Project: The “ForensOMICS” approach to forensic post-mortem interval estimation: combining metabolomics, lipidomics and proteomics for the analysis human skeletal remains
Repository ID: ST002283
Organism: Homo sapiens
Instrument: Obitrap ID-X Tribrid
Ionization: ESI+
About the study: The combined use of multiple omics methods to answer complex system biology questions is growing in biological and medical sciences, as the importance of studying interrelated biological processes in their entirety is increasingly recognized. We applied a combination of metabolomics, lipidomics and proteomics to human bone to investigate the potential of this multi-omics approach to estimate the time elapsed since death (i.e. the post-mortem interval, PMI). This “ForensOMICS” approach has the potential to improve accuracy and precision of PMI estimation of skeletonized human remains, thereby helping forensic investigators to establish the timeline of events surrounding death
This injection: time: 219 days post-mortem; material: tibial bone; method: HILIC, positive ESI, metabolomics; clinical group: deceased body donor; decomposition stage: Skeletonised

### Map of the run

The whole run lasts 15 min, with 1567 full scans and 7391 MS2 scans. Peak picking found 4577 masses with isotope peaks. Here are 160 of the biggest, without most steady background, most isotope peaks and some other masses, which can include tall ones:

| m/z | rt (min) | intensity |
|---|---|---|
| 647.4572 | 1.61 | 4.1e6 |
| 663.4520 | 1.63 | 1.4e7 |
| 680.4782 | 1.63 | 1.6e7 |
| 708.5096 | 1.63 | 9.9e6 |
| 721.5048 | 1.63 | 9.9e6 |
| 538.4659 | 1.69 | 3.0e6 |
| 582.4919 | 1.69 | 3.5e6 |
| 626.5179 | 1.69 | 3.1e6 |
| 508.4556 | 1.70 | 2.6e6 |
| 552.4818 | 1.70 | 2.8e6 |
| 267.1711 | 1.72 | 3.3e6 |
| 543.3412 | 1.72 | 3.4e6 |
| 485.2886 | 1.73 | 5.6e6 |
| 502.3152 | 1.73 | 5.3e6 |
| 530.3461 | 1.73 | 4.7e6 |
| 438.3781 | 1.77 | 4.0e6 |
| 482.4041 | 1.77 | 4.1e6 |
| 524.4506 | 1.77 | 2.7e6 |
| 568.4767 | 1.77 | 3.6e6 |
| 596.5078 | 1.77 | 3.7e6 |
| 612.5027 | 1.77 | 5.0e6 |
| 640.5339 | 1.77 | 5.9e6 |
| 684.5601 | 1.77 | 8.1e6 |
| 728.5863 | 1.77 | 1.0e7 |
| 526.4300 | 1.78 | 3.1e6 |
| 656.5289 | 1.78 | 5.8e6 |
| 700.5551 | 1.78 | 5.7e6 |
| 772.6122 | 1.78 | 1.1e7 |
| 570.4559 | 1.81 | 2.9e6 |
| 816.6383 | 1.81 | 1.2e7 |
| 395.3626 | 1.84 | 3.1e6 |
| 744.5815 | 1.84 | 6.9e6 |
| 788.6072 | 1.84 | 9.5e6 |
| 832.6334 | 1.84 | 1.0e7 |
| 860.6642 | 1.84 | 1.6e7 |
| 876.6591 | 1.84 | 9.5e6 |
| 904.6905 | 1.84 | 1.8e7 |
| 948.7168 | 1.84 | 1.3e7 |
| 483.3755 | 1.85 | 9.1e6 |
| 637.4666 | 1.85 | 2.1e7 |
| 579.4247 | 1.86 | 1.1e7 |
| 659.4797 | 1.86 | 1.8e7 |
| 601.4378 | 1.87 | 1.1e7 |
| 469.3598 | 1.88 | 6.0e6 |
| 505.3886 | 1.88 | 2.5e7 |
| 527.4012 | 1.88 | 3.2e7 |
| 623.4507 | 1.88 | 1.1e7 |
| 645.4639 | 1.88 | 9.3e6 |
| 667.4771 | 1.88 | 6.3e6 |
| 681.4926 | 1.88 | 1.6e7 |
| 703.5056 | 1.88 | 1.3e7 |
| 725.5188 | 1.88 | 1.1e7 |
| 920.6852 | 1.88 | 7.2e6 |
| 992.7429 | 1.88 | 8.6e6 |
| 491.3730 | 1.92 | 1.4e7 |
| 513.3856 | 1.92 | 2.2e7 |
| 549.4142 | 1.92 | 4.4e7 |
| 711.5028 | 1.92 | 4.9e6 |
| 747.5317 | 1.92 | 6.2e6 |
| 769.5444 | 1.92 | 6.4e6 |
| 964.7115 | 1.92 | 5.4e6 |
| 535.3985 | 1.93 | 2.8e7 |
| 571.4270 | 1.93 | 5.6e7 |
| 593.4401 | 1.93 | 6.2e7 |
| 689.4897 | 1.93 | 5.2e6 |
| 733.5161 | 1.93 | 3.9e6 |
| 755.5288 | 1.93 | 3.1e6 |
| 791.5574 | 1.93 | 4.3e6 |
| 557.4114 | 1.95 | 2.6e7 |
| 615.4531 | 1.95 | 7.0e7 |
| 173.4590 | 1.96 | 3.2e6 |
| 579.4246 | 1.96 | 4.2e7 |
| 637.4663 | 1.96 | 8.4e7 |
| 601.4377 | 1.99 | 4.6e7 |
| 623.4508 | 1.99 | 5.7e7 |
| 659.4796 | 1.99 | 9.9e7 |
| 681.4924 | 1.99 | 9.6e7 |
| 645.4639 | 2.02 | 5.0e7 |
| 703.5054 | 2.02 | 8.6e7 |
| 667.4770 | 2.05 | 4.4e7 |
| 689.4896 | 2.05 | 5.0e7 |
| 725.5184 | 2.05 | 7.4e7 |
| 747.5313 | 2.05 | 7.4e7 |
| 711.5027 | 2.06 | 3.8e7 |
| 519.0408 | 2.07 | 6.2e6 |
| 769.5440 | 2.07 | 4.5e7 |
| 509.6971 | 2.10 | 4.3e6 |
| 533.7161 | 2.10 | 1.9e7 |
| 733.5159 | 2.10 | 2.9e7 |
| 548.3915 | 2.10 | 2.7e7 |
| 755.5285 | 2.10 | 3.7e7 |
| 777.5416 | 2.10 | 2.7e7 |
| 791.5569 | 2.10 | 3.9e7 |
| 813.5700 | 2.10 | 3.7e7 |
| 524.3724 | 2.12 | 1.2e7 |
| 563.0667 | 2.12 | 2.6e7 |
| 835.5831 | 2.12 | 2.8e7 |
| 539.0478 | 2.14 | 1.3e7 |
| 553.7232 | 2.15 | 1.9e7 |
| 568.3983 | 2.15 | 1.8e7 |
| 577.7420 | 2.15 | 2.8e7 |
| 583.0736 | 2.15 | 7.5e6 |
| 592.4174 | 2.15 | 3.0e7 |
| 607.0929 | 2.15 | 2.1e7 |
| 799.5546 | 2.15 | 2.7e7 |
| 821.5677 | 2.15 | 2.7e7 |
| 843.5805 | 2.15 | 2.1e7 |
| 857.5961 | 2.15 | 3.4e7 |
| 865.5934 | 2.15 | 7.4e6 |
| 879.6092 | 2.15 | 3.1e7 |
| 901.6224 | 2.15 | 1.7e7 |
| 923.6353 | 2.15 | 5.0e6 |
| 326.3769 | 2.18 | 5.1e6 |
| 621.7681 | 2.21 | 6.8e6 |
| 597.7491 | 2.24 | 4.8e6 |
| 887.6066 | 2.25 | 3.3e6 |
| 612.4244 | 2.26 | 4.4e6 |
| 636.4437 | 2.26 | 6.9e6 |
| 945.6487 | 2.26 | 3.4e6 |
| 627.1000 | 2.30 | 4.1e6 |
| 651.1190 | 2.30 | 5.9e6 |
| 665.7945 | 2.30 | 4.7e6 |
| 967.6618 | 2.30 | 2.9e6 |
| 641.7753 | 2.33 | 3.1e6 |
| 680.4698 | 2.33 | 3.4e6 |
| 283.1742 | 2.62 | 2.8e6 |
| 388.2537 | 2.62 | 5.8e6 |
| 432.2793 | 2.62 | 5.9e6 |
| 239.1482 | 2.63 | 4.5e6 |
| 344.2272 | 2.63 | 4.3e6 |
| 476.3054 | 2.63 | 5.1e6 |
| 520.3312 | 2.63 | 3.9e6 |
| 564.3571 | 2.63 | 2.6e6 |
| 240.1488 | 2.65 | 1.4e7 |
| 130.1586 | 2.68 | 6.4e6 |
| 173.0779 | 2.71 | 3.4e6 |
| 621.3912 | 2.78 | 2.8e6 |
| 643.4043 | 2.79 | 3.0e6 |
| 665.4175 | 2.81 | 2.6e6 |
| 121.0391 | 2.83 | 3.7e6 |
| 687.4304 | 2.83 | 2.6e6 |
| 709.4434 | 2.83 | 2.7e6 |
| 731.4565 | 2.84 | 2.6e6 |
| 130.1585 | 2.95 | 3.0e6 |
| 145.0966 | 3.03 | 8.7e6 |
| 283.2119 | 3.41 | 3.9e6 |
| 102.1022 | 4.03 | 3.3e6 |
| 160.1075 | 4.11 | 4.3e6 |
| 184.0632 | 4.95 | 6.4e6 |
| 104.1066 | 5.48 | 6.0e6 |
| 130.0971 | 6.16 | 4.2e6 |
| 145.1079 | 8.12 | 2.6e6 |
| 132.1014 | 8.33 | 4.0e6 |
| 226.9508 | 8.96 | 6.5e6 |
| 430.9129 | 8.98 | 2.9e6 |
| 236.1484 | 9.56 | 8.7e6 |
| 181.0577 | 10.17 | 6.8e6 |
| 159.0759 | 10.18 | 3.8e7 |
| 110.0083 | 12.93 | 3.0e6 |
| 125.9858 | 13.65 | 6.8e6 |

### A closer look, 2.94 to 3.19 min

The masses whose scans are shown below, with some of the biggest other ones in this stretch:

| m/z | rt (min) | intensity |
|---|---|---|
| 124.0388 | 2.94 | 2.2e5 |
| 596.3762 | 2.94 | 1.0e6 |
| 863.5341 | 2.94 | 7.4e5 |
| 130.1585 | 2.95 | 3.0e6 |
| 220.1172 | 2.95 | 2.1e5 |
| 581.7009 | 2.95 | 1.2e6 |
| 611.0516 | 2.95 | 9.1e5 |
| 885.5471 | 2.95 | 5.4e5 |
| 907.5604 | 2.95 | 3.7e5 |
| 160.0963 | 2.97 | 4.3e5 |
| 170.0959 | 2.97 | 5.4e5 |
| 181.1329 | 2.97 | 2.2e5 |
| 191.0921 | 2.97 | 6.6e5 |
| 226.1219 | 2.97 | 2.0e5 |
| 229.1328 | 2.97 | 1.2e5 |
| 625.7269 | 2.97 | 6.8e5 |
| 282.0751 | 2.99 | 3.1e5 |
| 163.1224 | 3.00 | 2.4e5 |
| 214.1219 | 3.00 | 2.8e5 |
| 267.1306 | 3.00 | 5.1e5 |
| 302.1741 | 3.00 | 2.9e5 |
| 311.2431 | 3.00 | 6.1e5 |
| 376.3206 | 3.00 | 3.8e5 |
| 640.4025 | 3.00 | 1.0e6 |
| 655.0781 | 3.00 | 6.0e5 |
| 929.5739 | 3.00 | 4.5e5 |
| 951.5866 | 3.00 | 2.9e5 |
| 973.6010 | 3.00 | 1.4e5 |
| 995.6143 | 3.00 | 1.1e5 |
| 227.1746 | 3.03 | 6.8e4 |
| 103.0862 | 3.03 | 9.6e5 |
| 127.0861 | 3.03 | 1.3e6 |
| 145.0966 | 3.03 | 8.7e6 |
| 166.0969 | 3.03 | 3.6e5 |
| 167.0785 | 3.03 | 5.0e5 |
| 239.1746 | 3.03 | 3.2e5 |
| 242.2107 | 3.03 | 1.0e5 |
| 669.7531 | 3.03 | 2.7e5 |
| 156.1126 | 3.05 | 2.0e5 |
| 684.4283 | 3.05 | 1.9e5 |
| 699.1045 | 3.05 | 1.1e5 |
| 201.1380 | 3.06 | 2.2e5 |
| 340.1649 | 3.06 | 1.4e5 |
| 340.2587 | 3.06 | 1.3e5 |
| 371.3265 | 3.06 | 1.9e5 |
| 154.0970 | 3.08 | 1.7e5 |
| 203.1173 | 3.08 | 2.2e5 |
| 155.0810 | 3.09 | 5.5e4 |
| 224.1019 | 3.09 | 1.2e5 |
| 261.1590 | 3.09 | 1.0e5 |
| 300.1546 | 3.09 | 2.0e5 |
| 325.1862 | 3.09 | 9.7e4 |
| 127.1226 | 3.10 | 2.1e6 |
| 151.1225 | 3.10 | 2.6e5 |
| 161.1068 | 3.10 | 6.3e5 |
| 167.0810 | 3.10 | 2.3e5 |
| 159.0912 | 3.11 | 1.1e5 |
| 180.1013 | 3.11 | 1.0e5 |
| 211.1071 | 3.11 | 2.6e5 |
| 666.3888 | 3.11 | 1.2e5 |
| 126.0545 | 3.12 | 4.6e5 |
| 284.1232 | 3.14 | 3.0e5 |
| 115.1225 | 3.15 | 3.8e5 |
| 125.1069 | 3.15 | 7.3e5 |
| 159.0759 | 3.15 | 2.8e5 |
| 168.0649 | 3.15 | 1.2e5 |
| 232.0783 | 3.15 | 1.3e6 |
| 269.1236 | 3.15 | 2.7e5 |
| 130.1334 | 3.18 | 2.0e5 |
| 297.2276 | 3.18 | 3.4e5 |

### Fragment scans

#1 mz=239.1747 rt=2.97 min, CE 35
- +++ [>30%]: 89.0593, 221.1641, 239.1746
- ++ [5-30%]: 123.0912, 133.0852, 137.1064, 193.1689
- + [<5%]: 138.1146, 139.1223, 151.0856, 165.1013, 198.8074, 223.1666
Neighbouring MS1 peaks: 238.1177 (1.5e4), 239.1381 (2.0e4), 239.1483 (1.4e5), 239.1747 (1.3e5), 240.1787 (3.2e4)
Ion C13H23N2O2+, likely [M+H]+ of C13H22N2O2; structure open. Estimated probability 0.85. The spectrum may be mixed.
Candidates for C13H22N2O2 [M+H]+, with the chance of each:
10-(1H-imidazol-5-yl)decanoic acid, O=C(O)CCCCCCCCCc1cnc[nH]1 (0.28)
9-(1-methylimidazol-2-yl)nonanoic acid, Cn1ccnc1CCCCCCCCC(=O)O (0.08)
none of these (0.64)
Peaks:
123.0912 C7H11N2+
137.1064 C8H13N2+
139.1223 C8H15N2+
151.0856 C8H11N2O+ loss of C5H12O
165.1013 C9H13N2O+ loss of C4H10O
193.1689 C12H21N2+ loss of CH2O2
221.1641 C13H21N2O+ loss of H2O
239.1746 precursor

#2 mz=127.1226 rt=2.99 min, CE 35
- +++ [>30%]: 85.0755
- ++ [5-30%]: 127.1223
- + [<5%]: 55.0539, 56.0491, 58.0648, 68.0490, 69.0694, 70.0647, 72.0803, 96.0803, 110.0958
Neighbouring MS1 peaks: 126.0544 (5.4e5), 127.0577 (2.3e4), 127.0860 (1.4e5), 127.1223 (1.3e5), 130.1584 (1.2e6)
[M+H]+ of C7H14N2; best candidate, uncertain: N,N'-Diisopropylcarbodiimide, CC(C)N=C=NC(C)C. Estimated probability 0.56. The spectrum may be mixed.
Candidates for C7H14N2 [M+H]+, with the chance of each:
N,N'-Diisopropylcarbodiimide, CC(C)N=C=NC(C)C (0.56)
5-methyl-3-propan-2-yl-2,3-dihydro-1H-pyrazole, CC1=CC(C(C)C)NN1 (0.07)
5-methylhexane-2,3-diimine, CC(=N)C(=N)CC(C)C (0.04)
none of these (0.33)
Peaks:
55.0539 C4H7+ loss of C3H8N2
58.0648 C3H8N+ loss of C4H7N
69.0694 C5H9+ loss of C2H6N2
70.0647 C4H8N+ loss of C3H7N
85.0755 C4H9N2+ loss of C3H6
127.1223 precursor

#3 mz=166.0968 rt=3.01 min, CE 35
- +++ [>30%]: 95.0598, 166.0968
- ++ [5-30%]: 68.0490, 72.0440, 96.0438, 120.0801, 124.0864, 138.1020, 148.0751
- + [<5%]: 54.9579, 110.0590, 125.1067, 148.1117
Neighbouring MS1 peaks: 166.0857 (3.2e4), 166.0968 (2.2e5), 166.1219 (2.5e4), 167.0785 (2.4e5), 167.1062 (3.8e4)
Ion C8H12N3O+, likely [M+H]+ of C8H11N3O; structure open. Estimated probability 0.92.
Peaks:
68.0490 C4H6N+ loss of C4H6N2O
72.0440 C3H6NO+ loss of C5H6N2
95.0598 C5H7N2+ loss of C3H5NO
96.0438 C5H6NO+ loss of C3H6N2
110.0590 C6H8NO+ loss of C2H4N2
124.0864 C6H10N3+ loss of C2H2O
138.1020 C7H12N3+ loss of CO
166.0968 precursor

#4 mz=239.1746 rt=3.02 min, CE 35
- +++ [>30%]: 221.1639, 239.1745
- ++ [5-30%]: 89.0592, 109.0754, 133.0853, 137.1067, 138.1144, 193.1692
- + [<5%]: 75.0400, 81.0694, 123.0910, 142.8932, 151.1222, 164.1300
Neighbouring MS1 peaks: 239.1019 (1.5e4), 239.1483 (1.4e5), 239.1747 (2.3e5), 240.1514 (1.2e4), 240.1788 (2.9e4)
Ion C13H23N2O2+, likely [M+H]+ of C13H22N2O2; structure open. Estimated probability 0.86.
Candidates for C13H22N2O2 [M+H]+, with the chance of each:
10-(1H-imidazol-5-yl)decanoic acid, O=C(O)CCCCCCCCCc1cnc[nH]1 (0.28)
9-(1-methylimidazol-2-yl)nonanoic acid, Cn1ccnc1CCCCCCCCC(=O)O (0.08)
none of these (0.64)
Peaks:
81.0694 C6H9+
109.0754 C6H9N2+
123.0910 C7H11N2+
137.1067 C8H13N2+
151.1222 C9H15N2+ loss of C4H8O2
193.1692 C12H21N2+ loss of CH2O2
221.1639 C13H21N2O+ loss of H2O
239.1745 precursor

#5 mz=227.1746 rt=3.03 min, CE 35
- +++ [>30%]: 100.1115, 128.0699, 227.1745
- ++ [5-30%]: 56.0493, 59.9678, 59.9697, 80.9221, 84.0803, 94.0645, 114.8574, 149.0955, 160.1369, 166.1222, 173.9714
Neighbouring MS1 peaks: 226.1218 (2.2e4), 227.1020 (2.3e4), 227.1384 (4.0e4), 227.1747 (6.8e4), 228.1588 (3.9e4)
Tentative composition C12H23N2O2+. Estimated probability 0.81. The spectrum may be mixed.
Peaks:
56.0493 C3H6N+
84.0803 C5H10N+
94.0645 C6H8N+
100.1115 C6H14N+
128.0699 C6H10NO2+ loss of C6H13N
149.0955 C10H13O+
166.1222 C10H16NO+ loss of C2H7NO
227.1745 precursor

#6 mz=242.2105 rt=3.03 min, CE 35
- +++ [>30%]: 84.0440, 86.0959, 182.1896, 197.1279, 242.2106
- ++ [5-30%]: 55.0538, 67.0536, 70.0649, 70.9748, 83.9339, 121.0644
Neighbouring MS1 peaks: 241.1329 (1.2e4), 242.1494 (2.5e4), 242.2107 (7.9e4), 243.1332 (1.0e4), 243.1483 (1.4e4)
Ion formula C14H28NO2+; adduct and structure open. Estimated probability 0.99.
Peaks:
55.0538 C4H7+
67.0536 C5H7+
70.0649 C4H8N+
84.0440 C4H6NO+
86.0959 C5H12N+
121.0644 C8H9O+
182.1896 C12H24N+ loss of C2H4O2
242.2106 precursor

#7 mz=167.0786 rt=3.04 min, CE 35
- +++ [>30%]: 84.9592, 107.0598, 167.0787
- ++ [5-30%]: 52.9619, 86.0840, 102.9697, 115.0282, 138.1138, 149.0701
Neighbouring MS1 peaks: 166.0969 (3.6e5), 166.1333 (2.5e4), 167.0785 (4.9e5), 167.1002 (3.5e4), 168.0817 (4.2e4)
Ion C6H12N2NaO2+, likely [M+Na]+ of C6H12N2O2; structure open. Estimated probability 0.91. Class: Carboxylic acids and derivatives. Another ion of the same compound would help confirm this.
Peaks:
107.0598 C6H7N2+
167.0787 precursor

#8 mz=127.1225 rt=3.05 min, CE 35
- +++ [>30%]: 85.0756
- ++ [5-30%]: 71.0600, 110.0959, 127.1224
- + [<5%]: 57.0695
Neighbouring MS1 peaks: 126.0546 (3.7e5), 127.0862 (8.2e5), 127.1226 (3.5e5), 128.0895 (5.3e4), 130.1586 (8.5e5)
[M+H]+ of C7H14N2; best candidate, uncertain: N,N'-Diisopropylcarbodiimide, CC(C)N=C=NC(C)C. Estimated probability 0.57. The spectrum may be mixed.
Candidates for C7H14N2 [M+H]+, with the chance of each:
N,N'-Diisopropylcarbodiimide, CC(C)N=C=NC(C)C (0.57)
5-methyl-3-propan-2-yl-2,3-dihydro-1H-pyrazole, CC1=CC(C(C)C)NN1 (0.07)
5-methylhexane-2,3-diimine, CC(=N)C(=N)CC(C)C (0.04)
none of these (0.32)
Peaks:
71.0600 C3H7N2+ loss of C4H8
85.0756 C4H9N2+ loss of C3H6
110.0959 C7H12N+ loss of NH3
127.1224 precursor

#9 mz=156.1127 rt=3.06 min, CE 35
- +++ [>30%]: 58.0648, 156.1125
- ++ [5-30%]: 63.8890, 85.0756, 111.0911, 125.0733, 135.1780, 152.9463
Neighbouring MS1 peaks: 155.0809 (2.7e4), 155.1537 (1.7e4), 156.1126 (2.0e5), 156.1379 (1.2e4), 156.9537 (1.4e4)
Ion formula C7H14N3O+; adduct and structure open. Estimated probability 0.99.
Peaks:
58.0648 C3H8N+ loss of C4H6N2O
85.0756 C4H9N2+ loss of C3H5NO
111.0911 C6H11N2+ loss of CH3NO
156.1125 precursor

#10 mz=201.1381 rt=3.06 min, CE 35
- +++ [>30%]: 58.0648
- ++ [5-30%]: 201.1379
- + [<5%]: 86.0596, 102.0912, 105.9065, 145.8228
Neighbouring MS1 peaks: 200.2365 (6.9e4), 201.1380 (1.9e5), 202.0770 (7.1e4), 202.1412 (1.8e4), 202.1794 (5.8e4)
Tentative composition C13H17N2+. Estimated probability 0.73.
Peaks:
58.0648 C3H8N+
201.1379 precursor

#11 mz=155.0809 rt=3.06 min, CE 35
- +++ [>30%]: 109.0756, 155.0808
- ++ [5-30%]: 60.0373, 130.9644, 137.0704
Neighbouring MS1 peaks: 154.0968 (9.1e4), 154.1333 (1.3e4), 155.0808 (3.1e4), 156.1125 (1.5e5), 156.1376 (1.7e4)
Ion C7H11N2O2+, likely [M+H]+ of C7H10N2O2; structure open. Estimated probability 0.91.
Candidates for C7H10N2O2 [M+H]+, with the chance of each:
3-(1H-imidazol-4-yl)-2-methylpropanoic acid, CC(Cc1c[nH]cn1)C(=O)O (0.29)
2-(5-ethyl-4H-pyrazol-3-yl)acetic acid, CCC1=NN=C(CC(=O)O)C1 (0.08)
none of these (0.63)
Peaks:
109.0756 C6H9N2+ loss of CH2O2
137.0704 C7H9N2O+ loss of H2O
155.0808 precursor

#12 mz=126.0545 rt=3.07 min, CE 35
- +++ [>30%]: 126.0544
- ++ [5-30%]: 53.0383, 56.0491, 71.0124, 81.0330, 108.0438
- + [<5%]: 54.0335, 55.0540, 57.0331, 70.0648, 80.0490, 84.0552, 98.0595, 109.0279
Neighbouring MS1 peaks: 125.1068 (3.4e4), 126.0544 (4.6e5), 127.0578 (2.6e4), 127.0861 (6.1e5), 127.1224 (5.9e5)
Ion formula C6H8NO2+; adduct and structure open. Estimated probability 1.00.
Peaks:
53.0383 C4H5+ loss of C2H3NO2
54.0335 C3H4N+ loss of C3H4O2
55.0540 C4H7+ loss of C2HNO2
56.0491 C3H6N+ loss of C3H2O2
57.0331 C3H5O+ loss of C3H3NO
70.0648 C4H8N+ loss of C2O2
71.0124 C3H3O2+ loss of C3H5N
80.0490 C5H6N+ loss of CH2O2
81.0330 C5H5O+ loss of CH3NO
98.0595 C5H8NO+ loss of CO
108.0438 C6H6NO+ loss of H2O
109.0279 C6H5O2+ loss of NH3
126.0544 precursor

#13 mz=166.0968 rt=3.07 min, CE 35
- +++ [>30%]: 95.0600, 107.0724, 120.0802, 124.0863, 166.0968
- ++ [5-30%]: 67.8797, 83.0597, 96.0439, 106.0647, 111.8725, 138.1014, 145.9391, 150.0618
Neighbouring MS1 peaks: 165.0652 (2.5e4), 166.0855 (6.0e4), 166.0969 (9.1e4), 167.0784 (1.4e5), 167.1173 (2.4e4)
Ion C8H12N3O+, likely [M+H]+ of C8H11N3O; structure open. Estimated probability 0.82.
Candidates for C8H11N3O [M+H]+, with the chance of each:
3-amino-N-pyridin-4-ylpropanamide, NCCC(=O)Nc1ccncc1 (0.13)
none of these (0.87)
Peaks:
83.0597 C4H7N2+ loss of C4H5NO
95.0600 C5H7N2+ loss of C3H5NO
96.0439 C5H6NO+ loss of C3H6N2
106.0647 C7H8N+ loss of CH4N2O
107.0724 C7H9N+•
124.0863 C6H10N3+ loss of C2H2O
138.1014 C7H12N3+ loss of CO
166.0968 precursor

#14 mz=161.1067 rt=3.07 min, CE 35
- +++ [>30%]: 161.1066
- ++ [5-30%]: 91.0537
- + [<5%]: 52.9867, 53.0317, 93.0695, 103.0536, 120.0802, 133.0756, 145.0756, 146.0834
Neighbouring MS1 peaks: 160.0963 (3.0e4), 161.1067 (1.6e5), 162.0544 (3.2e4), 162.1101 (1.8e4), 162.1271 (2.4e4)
Ion formula C10H13N2+; adduct and structure open. Estimated probability 1.00.
Peaks:
91.0537 C7H7+ loss of C3H6N2
93.0695 C7H9+ loss of C3H4N2
103.0536 C8H7+ loss of C2H6N2
120.0802 C8H10N+ loss of C2H3N
133.0756 C8H9N2+ loss of C2H4
145.0756 C9H9N2+ loss of CH4
146.0834 C9H10N2+•
161.1066 precursor

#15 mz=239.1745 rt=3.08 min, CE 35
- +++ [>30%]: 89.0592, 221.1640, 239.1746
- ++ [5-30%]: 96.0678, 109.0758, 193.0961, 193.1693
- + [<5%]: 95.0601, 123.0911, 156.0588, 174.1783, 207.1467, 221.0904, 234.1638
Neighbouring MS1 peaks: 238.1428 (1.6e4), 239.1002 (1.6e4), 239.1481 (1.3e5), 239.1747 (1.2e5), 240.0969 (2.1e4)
Ion C13H23N2O2+, likely [M+H]+ of C13H22N2O2; structure open. Estimated probability 0.86. The spectrum may be mixed.
Candidates for C13H22N2O2 [M+H]+, with the chance of each:
10-(1H-imidazol-5-yl)decanoic acid, O=C(O)CCCCCCCCCc1cnc[nH]1 (0.28)
9-(1-methylimidazol-2-yl)nonanoic acid, Cn1ccnc1CCCCCCCCC(=O)O (0.08)
none of these (0.64)
Peaks:
95.0601 C5H7N2+
109.0758 C6H9N2+
123.0911 C7H11N2+
193.1693 C12H21N2+ loss of CH2O2
221.1640 C13H21N2O+ loss of H2O
239.1746 precursor

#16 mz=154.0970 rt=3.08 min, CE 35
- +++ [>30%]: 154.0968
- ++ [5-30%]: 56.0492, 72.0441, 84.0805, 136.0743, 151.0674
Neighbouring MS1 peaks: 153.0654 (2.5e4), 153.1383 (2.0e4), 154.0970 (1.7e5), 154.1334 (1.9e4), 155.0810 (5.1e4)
Ion C7H12N3O+, likely [M+H]+ of C7H11N3O; structure open. Estimated probability 0.72.
Candidates for C7H11N3O [M+H]+, with the chance of each:
3-amino-6,7,8,8a-tetrahydro-5H-imidazo[1,5-a]pyridin-1-one, NC1=NC(=O)C2CCCCN12 (0.16)
5-piperidin-4-yl-1,2,4-oxadiazole, c1noc(C2CCNCC2)n1 (0.05)
none of these (0.79)
Peaks:
56.0492 C3H6N+ loss of C4H6N2O
72.0441 C3H6NO+ loss of C4H6N2
84.0805 C5H10N+ loss of C2H2N2O
154.0968 precursor

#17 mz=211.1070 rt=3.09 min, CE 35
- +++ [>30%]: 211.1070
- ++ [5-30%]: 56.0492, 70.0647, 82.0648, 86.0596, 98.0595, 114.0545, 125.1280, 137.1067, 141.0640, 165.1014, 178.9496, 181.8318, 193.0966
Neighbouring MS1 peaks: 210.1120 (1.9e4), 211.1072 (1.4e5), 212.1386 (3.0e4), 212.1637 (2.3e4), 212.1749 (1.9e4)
Ion formula C10H15N2O3+; adduct and structure open. Estimated probability 0.99. Class: Carboxylic acids and derivatives.
Candidates for C10H14N2O3 [M+H]+, with the chance of each:
Cyclic-Pro-hyp, O=C1C2CC(O)CN2C(=O)C2CCCN12 (0.21)
Pelopurin A, O=C1C2CCCN2C(=O)C2(O)CCCN12 (0.12)
none of these (0.67)
Peaks:
56.0492 C3H6N+
70.0647 C4H8N+
82.0648 C5H8N+
86.0596 C4H8NO+
98.0595 C5H8NO+
114.0545 C5H8NO2+ loss of C5H7NO
137.1067 C8H13N2+ loss of C2H2O3
165.1014 C9H13N2O+ loss of CH2O2
193.0966 C10H13N2O2+ loss of H2O
211.1070 precursor

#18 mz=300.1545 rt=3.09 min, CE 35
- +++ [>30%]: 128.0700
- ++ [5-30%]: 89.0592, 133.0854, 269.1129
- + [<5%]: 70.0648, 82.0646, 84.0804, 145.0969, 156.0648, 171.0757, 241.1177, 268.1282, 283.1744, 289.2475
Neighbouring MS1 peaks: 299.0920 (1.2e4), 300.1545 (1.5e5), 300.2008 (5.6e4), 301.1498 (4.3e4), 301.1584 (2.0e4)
Ion C13H22N3O5+, likely [M+H]+ of C13H21N3O5; structure open. Estimated probability 0.99. Class: Carboxylic acids and derivatives.
Peaks:
89.0592 C4H9O2+
128.0700 C6H10NO2+
133.0854 C6H13O3+
156.0648 C7H10NO3+

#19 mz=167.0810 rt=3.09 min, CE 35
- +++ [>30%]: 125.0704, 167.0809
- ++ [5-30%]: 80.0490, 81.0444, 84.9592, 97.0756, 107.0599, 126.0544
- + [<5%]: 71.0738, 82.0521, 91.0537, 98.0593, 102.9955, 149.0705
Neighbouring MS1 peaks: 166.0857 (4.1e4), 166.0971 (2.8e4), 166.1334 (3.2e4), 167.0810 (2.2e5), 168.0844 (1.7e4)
Ion C8H11N2O2+, likely [M+H]+ of C8H10N2O2; structure open. Estimated probability 0.99.
Candidates for C8H10N2O2 [M+H]+, with the chance of each:
N-(5-methyl-6-oxo-1H-pyridin-3-yl)acetamide, CC(=O)Nc1c[nH]c(=O)c(C)c1 (0.45)
N-(4-methyl-6-oxo-1H-pyridin-3-yl)acetamide, CC(=O)Nc1c[nH]c(=O)cc1C (0.04)
none of these (0.51)
Peaks:
80.0490 C5H6N+ loss of C3H5NO2
81.0444 C4H5N2+ loss of C4H6O2
97.0756 C5H9N2+ loss of C3H2O2
107.0599 C6H7N2+ loss of C2H4O2
125.0704 C6H9N2O+ loss of C2H2O
126.0544 C6H8NO2+ loss of C2H3N
167.0809 precursor

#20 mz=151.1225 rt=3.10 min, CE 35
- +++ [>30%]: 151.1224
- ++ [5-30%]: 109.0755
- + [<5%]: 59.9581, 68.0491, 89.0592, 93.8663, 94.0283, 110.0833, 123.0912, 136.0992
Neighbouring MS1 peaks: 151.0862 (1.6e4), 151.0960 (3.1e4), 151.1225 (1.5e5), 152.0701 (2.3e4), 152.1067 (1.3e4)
Ion formula C9H15N2+; adduct and structure open. Estimated probability 0.99.
Peaks:
68.0491 C4H6N+ loss of C5H9N
109.0755 C6H9N2+ loss of C3H6
123.0912 C7H11N2+ loss of C2H4
136.0992 C8H12N2+•
151.1224 precursor

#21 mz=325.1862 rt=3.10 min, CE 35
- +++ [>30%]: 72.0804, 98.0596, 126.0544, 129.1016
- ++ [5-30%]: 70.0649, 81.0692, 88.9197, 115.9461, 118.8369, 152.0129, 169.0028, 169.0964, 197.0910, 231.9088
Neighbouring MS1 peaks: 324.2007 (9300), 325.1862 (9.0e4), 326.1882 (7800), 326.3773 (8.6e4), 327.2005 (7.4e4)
Ion C15H25N4O4+, likely [M+H]+ of C15H24N4O4; structure open. Estimated probability 0.90.
Candidates for C15H24N4O4 [M+H]+, with the chance of each:
CC(NC(=O)C1CCCN1C=O)C(=O)NCC(=O)N1CCCC1 (in silico) (0.16)
none of these (0.84)
Peaks:
70.0649 C4H8N+
72.0804 C4H10N+
81.0692 C6H9+
98.0596 C5H8NO+
126.0544 C6H8NO2+
129.1016 C6H13N2O+
169.0964 C8H13N2O2+
197.0910 C9H13N2O3+

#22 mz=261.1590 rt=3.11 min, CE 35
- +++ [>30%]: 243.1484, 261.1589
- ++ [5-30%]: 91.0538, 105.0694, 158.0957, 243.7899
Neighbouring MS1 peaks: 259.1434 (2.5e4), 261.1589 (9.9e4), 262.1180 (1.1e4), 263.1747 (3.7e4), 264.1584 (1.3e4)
Ion C15H21N2O2+, likely [M+H]+ of C15H20N2O2; structure open. Estimated probability 0.72.
Peaks:
91.0538 C7H7+
105.0694 C8H9+
158.0957 C11H12N+
243.1484 C15H19N2O+ loss of H2O
261.1589 precursor

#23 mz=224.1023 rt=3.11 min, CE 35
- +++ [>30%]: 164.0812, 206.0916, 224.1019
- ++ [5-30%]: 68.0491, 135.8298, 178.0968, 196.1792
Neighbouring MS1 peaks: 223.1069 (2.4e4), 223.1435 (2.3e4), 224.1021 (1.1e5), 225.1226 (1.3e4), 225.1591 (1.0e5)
Ion formula C10H14N3O3+; adduct and structure open. Estimated probability 0.98.
Candidates for C10H13N3O3 [M+H]+, with the chance of each:
Nc1nc(C2CC2)[nH]c(=O)c1CCC(=O)O (0.14)
none of these (0.86)
Peaks:
68.0491 C4H6N+
164.0812 C8H10N3O+ loss of C2H4O2
178.0968 C9H12N3O+ loss of CH2O2
206.0916 C10H12N3O2+ loss of H2O
224.1019 precursor

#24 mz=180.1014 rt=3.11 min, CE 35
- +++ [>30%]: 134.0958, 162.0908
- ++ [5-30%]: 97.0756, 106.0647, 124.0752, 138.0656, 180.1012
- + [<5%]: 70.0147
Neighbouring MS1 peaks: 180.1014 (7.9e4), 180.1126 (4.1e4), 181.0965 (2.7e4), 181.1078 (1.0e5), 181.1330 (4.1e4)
Ion C10H14NO2+, likely [M+H]+ of C10H13NO2; structure open. Estimated probability 0.89.
Peaks:
106.0647 C7H8N+ loss of C3H6O2
124.0752 C7H10NO+ loss of C3H4O
134.0958 C9H12N+ loss of CH2O2
162.0908 C10H12NO+ loss of H2O
180.1012 precursor

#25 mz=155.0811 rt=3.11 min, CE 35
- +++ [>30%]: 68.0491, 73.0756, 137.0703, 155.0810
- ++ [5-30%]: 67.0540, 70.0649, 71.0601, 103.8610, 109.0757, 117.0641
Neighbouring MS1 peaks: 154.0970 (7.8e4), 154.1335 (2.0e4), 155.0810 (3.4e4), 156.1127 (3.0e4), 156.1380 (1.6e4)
Ion formula C7H11N2O2+; adduct and structure open. Estimated probability 0.99.
Peaks:
67.0540 C5H7+ loss of C2H4N2O2
68.0491 C4H6N+ loss of C3H5NO2
70.0649 C4H8N+ loss of C3H3NO2
71.0601 C3H7N2+ loss of C4H4O2
73.0756 C3H9N2+ loss of C4H2O2
109.0757 C6H9N2+ loss of CH2O2
137.0703 C7H9N2O+ loss of H2O
155.0810 precursor

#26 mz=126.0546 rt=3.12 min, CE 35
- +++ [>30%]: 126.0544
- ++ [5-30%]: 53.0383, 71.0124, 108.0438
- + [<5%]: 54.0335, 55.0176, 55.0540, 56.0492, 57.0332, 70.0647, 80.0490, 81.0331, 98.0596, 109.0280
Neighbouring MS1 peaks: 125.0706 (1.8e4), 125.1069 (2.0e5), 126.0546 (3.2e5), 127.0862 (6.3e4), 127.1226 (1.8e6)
Ion formula C6H8NO2+; adduct and structure open. Estimated probability 1.00.
Peaks:
53.0383 C4H5+ loss of C2H3NO2
54.0335 C3H4N+ loss of C3H4O2
55.0176 C3H3O+ loss of C3H5NO
55.0540 C4H7+ loss of C2HNO2
56.0492 C3H6N+ loss of C3H2O2
57.0332 C3H5O+ loss of C3H3NO
70.0647 C4H8N+ loss of C2O2
71.0124 C3H3O2+ loss of C3H5N
80.0490 C5H6N+ loss of CH2O2
81.0331 C5H5O+ loss of CH3NO
98.0596 C5H8NO+ loss of CO
108.0438 C6H6NO+ loss of H2O
109.0280 C6H5O2+ loss of NH3
126.0544 precursor

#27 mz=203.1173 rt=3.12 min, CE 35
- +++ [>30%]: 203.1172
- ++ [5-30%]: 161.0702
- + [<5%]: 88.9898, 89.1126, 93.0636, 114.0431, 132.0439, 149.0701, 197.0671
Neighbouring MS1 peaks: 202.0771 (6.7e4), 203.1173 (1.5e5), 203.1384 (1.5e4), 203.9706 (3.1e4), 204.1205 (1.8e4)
Tentative composition C12H15N2O+.

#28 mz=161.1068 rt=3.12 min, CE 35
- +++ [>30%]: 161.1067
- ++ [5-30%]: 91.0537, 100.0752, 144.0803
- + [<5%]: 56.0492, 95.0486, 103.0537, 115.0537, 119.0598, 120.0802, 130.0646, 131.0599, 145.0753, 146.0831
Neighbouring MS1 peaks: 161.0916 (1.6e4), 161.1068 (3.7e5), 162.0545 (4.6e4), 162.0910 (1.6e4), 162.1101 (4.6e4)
Ion C10H13N2+, likely [M+H]+ of C10H12N2; structure open. Estimated probability 0.71.
Peaks:
56.0492 C3H6N+
91.0537 C7H7+ loss of C3H6N2
103.0537 C8H7+ loss of C2H6N2
115.0537 C9H7+ loss of CH6N2
119.0598 C7H7N2+ loss of C3H6
120.0802 C8H10N+ loss of C2H3N
130.0646 C9H8N+ loss of CH5N
131.0599 C8H7N2+ loss of C2H6
144.0803 C10H10N+ loss of NH3
145.0753 C9H9N2+ loss of CH4
146.0831 C9H10N2+•
161.1067 precursor

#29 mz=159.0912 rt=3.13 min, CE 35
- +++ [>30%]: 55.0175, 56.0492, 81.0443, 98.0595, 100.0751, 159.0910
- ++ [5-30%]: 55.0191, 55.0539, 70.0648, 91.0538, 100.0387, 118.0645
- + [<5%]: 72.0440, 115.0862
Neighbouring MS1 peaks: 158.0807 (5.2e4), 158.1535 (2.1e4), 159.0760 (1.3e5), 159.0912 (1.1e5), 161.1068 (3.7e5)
Tentative composition C10H11N2+. The spectrum may be mixed.

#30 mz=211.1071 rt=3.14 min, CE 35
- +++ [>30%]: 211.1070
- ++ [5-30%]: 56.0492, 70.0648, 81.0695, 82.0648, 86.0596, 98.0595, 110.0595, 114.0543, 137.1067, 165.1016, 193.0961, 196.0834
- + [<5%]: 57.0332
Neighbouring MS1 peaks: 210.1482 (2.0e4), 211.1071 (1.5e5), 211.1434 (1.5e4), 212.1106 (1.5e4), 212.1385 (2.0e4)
Ion formula C10H15N2O3+; adduct and structure open. Estimated probability 0.98. Class: Carboxylic acids and derivatives.
Candidates for C10H14N2O3 [M+H]+, with the chance of each:
Pelopurin A, O=C1C2CCCN2C(=O)C2(O)CCCN12 (0.24)
Cyclic-Pro-hyp, O=C1C2CC(O)CN2C(=O)C2CCCN12 (0.23)
O=C1C2C(O)CCN2C(=O)C2CCCN12 (in silico) (0.08)
none of these (0.45)
Peaks:
56.0492 C3H6N+
57.0332 C3H5O+
70.0648 C4H8N+
81.0695 C6H9+
82.0648 C5H8N+
86.0596 C4H8NO+
98.0595 C5H8NO+
110.0595 C6H8NO+
114.0543 C5H8NO2+ loss of C5H7NO
137.1067 C8H13N2+ loss of C2H2O3
165.1016 C9H13N2O+ loss of CH2O2
193.0961 C10H13N2O2+ loss of H2O
196.0834 C9H12N2O3+•
211.1070 precursor

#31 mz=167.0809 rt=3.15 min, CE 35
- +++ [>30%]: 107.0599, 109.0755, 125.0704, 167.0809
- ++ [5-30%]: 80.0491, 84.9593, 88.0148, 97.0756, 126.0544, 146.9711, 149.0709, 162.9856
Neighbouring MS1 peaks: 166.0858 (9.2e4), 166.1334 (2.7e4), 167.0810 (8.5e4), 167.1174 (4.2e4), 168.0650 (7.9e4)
Ion C8H11N2O2+, likely [M+H]+ of C8H10N2O2; structure open. Estimated probability 0.95.
Candidates for C8H10N2O2 [M+H]+, with the chance of each:
N-(5-methyl-6-oxo-1H-pyridin-3-yl)acetamide, CC(=O)Nc1c[nH]c(=O)c(C)c1 (0.45)
N-(4-methyl-6-oxo-1H-pyridin-3-yl)acetamide, CC(=O)Nc1c[nH]c(=O)cc1C (0.04)
none of these (0.51)
Peaks:
80.0491 C5H6N+ loss of C3H5NO2
97.0756 C5H9N2+ loss of C3H2O2
107.0599 C6H7N2+ loss of C2H4O2
109.0755 C6H9N2+ loss of C2H2O2
125.0704 C6H9N2O+ loss of C2H2O
126.0544 C6H8NO2+ loss of C2H3N
149.0709 C8H9N2O+ loss of H2O
167.0809 precursor

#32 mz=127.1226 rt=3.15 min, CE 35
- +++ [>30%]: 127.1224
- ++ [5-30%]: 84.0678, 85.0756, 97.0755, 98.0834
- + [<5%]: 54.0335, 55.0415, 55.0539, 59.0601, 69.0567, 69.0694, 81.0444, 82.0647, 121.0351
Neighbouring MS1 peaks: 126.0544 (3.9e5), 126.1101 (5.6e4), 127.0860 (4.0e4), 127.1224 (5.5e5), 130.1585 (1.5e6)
[M+H]+ of C7H14N2; best candidate, uncertain: 2-butyl-4,5-dihydro-1H-imidazole, CCCCC1=NCCN1. Estimated probability 0.50.
Candidates for C7H14N2 [M+H]+, with the chance of each:
2-butyl-4,5-dihydro-1H-imidazole, CCCCC1=NCCN1 (0.50)
4-butyl-2,3-dihydro-1H-imidazole, CCCCC1=CNCN1 (0.05)
none of these (0.45)
Peaks:
54.0335 C3H4N+ loss of C4H11N
55.0539 C4H7+ loss of C3H8N2
59.0601 C2H7N2+ loss of C5H8
69.0694 C5H9+ loss of C2H6N2
82.0647 C5H8N+ loss of C2H7N
85.0756 C4H9N2+ loss of C3H6
97.0755 C5H9N2+ loss of C2H6
127.1224 precursor

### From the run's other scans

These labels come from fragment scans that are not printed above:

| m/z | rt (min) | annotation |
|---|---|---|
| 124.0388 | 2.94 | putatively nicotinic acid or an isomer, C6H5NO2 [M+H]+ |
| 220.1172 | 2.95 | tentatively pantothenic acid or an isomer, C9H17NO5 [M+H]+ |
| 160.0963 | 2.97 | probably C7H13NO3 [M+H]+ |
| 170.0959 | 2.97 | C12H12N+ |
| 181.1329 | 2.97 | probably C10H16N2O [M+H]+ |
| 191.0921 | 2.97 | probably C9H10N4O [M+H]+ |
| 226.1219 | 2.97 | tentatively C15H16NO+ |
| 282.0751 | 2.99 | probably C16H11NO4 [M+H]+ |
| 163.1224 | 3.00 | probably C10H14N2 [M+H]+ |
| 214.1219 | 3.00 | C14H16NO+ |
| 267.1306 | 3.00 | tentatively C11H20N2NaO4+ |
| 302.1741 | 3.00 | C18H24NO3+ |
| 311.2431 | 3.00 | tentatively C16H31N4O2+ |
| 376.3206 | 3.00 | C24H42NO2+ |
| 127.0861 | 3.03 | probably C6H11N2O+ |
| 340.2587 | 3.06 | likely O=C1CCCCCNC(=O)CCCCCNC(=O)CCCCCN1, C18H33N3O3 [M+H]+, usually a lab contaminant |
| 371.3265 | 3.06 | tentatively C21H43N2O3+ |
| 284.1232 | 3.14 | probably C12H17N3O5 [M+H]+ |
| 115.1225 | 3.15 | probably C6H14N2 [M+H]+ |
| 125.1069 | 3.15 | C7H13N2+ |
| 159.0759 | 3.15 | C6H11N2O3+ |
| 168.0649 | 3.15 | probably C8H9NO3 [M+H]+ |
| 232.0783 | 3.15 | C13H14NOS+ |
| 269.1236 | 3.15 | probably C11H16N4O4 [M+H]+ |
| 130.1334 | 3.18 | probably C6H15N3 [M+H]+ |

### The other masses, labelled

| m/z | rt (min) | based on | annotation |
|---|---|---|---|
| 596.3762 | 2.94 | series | likely an ethoxylated polymer, in a series with steps of C2H4O |
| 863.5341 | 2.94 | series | likely an ethoxylated polymer, in a series with steps of C2H4O |
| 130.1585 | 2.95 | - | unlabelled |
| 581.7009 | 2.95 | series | likely an ethoxylated polymer, in a series with steps of C2H4O |
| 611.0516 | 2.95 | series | likely an ethoxylated polymer, in a series with steps of C2H4O |
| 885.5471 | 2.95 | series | likely an ethoxylated polymer, in a series with steps of C2H4O |
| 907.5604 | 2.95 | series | likely an ethoxylated polymer, in a series with steps of C2H4O |
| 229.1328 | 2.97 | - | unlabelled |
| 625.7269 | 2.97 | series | likely an ethoxylated polymer, in a series with steps of C2H4O |
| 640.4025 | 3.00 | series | likely an ethoxylated polymer, in a series with steps of C2H4O |
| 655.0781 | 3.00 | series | likely an ethoxylated polymer, in a series with steps of C2H4O |
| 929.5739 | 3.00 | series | likely an ethoxylated polymer, in a series with steps of C2H4O |
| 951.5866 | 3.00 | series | likely an ethoxylated polymer, in a series with steps of C2H4O |
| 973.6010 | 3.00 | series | likely an ethoxylated polymer, in a series with steps of C2H4O |
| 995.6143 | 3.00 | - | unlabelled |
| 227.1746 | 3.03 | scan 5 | tentatively C12H23N2O2+ (the spectrum may be mixed) |
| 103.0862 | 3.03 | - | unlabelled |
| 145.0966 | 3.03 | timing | probably [M+H]+ of the molecule that gives 167.0785 (C6H12N2O2) |
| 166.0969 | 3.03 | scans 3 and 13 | probably C8H11N3O [M+H]+ |
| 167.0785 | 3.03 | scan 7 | probably C6H12N2O2 [M+Na]+ |
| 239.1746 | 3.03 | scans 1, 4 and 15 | probably C13H22N2O2 [M+H]+ (the spectrum may be mixed) |
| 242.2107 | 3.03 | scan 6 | C14H28NO2+ |
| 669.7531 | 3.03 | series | likely an ethoxylated polymer, in a series with steps of C2H4O |
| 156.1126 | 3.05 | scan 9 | C7H14N3O+ |
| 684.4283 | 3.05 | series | likely an ethoxylated polymer, in a series with steps of C2H4O |
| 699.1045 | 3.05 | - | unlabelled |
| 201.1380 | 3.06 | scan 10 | tentatively C13H17N2+ |
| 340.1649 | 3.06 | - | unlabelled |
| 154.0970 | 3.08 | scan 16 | probably C7H11N3O [M+H]+ |
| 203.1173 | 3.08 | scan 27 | tentatively C12H15N2O+ |
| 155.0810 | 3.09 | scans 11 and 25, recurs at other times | probably C7H10N2O2 [M+H]+ (perhaps background, or a peak's tail) |
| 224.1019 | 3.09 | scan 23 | C10H14N3O3+ |
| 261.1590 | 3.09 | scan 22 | probably C15H20N2O2 [M+H]+ |
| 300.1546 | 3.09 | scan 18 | probably C13H21N3O5 [M+H]+ |
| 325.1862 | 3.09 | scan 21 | probably C15H24N4O4 [M+H]+ |
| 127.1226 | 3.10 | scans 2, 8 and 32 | tentatively N,N'-Diisopropylcarbodiimide, C7H14N2 [M+H]+ (the spectrum may be mixed), usually a lab contaminant |
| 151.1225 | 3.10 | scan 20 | C9H15N2+ |
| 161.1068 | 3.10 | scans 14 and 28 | probably C10H12N2 [M+H]+ |
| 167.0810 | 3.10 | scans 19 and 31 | probably C8H10N2O2 [M+H]+ |
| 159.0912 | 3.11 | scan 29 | tentatively C10H11N2+ (the spectrum may be mixed) |
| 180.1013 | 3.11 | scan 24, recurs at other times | probably C10H13NO2 [M+H]+ (perhaps background, or a peak's tail) |
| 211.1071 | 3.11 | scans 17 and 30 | C10H15N2O3+ |
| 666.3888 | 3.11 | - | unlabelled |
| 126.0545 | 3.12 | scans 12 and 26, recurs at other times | C6H8NO2+ (perhaps background, or a peak's tail) |
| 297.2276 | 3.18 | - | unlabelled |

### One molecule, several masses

- At 3.03 min, 2 masses probably come from one molecule, C6H12N2O2: 167.0785 [M+Na]+ and 145.0966 [M+H]+.